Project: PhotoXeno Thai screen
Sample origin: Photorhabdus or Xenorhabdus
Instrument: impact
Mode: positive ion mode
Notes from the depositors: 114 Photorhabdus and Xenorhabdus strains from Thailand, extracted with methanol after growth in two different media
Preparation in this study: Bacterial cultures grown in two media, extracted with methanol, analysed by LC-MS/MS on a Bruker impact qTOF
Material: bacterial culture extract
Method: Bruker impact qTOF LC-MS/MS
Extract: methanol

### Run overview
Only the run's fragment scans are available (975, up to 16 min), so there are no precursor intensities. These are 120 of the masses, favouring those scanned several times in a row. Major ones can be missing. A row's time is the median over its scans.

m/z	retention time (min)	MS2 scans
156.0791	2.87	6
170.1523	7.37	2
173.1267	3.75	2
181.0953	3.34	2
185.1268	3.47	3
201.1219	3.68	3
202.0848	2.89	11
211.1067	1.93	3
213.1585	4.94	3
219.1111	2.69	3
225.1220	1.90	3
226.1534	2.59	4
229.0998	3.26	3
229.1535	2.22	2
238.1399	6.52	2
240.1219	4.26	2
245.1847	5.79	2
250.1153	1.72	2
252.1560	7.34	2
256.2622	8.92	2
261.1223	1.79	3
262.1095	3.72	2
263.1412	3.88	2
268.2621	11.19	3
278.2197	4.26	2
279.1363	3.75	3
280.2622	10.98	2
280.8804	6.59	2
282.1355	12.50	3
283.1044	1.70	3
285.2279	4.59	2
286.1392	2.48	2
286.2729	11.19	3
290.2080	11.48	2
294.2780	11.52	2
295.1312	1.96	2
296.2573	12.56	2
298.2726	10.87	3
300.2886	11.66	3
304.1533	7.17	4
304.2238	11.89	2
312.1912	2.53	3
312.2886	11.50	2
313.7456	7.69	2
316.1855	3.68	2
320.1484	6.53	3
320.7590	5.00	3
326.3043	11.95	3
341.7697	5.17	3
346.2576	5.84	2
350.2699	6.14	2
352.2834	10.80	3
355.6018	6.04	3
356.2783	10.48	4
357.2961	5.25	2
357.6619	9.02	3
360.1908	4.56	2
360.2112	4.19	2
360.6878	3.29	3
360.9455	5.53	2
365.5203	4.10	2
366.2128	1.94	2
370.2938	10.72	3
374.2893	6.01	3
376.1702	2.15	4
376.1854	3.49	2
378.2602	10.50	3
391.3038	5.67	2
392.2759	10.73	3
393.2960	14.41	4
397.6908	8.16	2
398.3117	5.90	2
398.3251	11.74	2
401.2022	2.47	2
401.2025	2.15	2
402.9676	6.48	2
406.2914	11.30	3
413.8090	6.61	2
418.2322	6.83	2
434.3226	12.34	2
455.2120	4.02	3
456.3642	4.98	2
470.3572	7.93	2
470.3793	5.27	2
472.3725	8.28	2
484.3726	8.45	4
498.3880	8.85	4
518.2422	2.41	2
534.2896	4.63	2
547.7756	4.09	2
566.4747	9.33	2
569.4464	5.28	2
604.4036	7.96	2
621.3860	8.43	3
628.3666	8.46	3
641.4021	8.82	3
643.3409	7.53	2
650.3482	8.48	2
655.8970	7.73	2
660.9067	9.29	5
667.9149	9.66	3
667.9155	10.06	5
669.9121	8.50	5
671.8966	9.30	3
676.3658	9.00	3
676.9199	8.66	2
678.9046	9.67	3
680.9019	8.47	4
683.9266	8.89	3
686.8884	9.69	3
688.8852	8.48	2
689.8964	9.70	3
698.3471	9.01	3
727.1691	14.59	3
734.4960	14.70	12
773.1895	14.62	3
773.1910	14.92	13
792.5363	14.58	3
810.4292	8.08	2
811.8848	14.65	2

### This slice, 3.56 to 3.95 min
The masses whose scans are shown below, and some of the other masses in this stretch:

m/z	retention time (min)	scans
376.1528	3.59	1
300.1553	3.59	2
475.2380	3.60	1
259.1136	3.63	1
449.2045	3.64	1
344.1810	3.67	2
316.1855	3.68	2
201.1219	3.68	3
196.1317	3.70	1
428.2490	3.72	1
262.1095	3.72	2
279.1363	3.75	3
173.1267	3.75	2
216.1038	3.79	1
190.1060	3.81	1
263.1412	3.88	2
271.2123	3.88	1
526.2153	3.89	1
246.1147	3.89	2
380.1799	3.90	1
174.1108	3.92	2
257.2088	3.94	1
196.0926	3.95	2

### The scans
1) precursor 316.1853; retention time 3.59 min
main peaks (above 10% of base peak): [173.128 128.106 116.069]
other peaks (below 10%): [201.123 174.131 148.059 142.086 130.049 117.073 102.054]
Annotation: C14H26N3O5+; most likely C14H25N3O5 as [M+H]+. No structure assigned. Confidence 1.00. Class: Carboxylic acids and derivatives.
Possible structures for C14H25N3O5 [M+H]+ (probability): Thr-Val-Pro, CC(C)C(NC(=O)C(N)C(C)O)C(=O)N1CCCC1C(=O)O, p=13%; Ser-Ile-Pro, CCC(C)C(NC(=O)C(N)CO)C(=O)N1CCCC1C(=O)O, p=8%; Ser-Leu-Pro, CC(C)CC(NC(=O)C(N)CO)C(=O)N1CCCC1C(=O)O, p=4%; none of these, p=75%

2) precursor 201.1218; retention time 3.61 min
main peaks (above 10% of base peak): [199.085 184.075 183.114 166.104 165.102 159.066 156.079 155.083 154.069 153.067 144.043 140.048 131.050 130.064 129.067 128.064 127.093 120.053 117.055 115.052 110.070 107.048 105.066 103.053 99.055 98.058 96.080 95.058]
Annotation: Neutral losses: 2 H2O to 165.102. Best ion formula, uncertain: C9H17N2O3+. May be an in-source fragment.

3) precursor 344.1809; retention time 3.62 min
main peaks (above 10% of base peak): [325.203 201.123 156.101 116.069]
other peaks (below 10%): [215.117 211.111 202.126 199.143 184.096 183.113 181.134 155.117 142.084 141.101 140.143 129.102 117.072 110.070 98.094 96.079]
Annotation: C15H26N3O6+; most likely C15H25N3O6 as [M+H]+. No structure assigned. Confidence 0.83. Class: Carboxylic acids and derivatives.
Possible structures for C15H25N3O6 [M+H]+ (probability): Asp-Ile-Pro, CCC(C)C(NC(=O)C(N)CC(=O)O)C(=O)N1CCCC1C(=O)O, p=28%; Asp-Leu-Pro, CC(C)CC(NC(=O)C(N)CC(=O)O)C(=O)N1CCCC1C(=O)O, p=5%; none of these, p=67%

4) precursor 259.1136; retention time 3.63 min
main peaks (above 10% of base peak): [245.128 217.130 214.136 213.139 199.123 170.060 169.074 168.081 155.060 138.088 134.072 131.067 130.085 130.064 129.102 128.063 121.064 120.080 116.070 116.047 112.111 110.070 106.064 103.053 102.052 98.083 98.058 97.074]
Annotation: Small ions: 116.070 C5H10NO2+, 112.111 C7H14N+.

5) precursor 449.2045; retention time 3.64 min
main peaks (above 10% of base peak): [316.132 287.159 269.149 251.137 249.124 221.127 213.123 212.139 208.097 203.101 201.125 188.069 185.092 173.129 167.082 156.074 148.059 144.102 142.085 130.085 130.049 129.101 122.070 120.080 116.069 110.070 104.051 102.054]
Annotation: Small ions: 116.069 C5H10NO2+, 102.054 C4H8NO2+.

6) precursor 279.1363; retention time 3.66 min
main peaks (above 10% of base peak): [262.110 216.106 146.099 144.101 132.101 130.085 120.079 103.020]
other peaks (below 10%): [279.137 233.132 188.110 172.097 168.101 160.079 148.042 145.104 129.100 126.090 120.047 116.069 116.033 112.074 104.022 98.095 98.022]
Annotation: Neutral losses: NH3 to 262.110. Small ions: 116.033 C4H6NO3+, 98.095 C6H12N+. Candidate ion formulas, none certain: C11H23N2O4S+ 0.70. The first would be C11H22N2O4S as [M+H]+.

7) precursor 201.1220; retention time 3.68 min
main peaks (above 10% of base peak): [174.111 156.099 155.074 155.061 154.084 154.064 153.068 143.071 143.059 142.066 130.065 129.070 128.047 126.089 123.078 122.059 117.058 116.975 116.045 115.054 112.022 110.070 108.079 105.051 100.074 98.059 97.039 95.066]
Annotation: Neutral losses: HCN to 174.111, C2H5NO2 to 126.089.

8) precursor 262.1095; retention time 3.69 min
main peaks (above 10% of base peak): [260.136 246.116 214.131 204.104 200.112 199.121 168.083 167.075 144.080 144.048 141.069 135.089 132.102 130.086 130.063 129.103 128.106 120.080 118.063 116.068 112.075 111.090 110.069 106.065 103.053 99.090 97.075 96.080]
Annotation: Unknown.

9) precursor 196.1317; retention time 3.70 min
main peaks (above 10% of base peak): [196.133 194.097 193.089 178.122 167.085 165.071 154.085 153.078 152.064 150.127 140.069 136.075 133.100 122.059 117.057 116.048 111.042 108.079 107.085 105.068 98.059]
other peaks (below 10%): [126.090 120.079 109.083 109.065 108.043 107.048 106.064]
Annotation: Ion formula C11H18NO2+; adduct and structure open. Confidence 1.00.

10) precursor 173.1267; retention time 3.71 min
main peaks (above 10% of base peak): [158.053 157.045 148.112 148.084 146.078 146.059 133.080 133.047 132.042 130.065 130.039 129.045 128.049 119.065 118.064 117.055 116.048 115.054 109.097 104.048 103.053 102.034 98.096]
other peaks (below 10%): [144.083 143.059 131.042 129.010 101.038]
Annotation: Neutral losses: C2H5NO2 to 98.096. Small ions: 98.096 C6H12N+.

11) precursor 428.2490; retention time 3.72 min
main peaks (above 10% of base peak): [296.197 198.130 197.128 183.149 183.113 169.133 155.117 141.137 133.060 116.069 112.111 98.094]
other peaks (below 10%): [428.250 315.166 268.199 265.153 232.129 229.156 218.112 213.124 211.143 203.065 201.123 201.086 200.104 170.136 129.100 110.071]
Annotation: C19H34N5O6+; most likely C19H33N5O6 as [M+H]+. No structure assigned. A better scan would help confirm this. Confidence 0.85.

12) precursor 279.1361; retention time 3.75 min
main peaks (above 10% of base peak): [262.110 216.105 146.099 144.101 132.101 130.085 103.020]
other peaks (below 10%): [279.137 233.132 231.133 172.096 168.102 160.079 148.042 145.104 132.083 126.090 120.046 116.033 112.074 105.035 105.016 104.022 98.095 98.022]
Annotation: Neutral losses: NH3 to 262.110. Small ions: 116.033 C4H6NO3+. Candidate ion formulas, none certain: C11H23N2O4S+ 0.78. The first would be C11H22N2O4S as [M+H]+.

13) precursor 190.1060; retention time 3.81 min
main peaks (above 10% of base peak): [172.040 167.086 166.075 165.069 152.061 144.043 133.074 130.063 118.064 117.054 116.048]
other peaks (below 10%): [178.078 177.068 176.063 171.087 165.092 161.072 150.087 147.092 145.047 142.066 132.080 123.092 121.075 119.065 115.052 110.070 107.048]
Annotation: Best ion formula, uncertain: C8H16NO4+. Another ion of the same compound would help confirm this.

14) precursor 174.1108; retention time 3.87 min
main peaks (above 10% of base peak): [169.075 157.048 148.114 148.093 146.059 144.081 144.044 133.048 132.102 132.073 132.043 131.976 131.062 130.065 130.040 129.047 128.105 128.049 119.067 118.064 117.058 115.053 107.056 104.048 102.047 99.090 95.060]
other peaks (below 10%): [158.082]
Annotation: Neutral losses: C2H2O to 132.102, CH2O2 to 128.105. Best ion formula, uncertain: C8H16NO3+. Much of the strong signal is not assigned to this ion.

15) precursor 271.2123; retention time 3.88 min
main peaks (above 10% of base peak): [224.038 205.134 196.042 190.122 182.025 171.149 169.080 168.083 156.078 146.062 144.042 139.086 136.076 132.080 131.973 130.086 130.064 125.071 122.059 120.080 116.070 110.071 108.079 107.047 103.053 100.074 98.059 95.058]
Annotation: Small ions: 116.070 C5H10NO2+.

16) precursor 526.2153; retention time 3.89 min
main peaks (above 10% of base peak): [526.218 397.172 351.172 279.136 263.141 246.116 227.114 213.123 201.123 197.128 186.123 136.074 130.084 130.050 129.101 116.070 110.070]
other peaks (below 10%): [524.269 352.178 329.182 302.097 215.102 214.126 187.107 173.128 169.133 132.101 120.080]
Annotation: Neutral losses: C5H7NO3 to 397.172. Small ions: 116.070 C5H10NO2+.

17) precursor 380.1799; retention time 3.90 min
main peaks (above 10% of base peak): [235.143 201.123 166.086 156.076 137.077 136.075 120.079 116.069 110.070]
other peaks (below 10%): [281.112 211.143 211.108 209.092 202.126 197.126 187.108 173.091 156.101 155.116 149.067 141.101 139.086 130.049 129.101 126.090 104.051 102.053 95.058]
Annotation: C18H26N3O6+; most likely C18H25N3O6 as [M+H]+. No structure assigned. Confidence 0.97.

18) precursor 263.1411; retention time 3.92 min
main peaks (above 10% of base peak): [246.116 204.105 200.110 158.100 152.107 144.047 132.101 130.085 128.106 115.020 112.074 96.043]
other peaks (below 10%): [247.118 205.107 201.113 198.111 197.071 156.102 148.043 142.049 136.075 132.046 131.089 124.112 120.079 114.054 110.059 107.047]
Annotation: Precursor ion composition C11H23N2O3S+; no structure assigned.

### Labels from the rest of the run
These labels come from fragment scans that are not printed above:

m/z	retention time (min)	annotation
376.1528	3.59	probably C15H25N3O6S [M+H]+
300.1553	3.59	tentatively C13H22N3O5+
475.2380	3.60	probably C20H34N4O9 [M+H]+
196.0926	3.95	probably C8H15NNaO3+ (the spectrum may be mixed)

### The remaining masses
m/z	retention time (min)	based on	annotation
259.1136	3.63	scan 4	unlabelled
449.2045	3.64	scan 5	unlabelled
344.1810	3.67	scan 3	probably C15H25N3O6 [M+H]+
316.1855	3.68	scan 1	probably C14H25N3O5 [M+H]+
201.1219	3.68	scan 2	tentatively C9H17N2O3+
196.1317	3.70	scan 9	C11H18NO2+
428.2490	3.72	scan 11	probably C19H33N5O6 [M+H]+
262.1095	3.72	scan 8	unlabelled
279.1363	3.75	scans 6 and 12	unlabelled
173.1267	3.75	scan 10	unlabelled
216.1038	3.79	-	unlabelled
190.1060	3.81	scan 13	tentatively C8H16NO4+
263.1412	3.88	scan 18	C11H23N2O3S+
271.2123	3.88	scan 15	unlabelled
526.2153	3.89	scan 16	unlabelled
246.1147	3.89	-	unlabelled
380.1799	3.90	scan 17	probably C18H25N3O6 [M+H]+
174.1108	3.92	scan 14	tentatively C8H16NO3+ (the spectrum may be mixed)
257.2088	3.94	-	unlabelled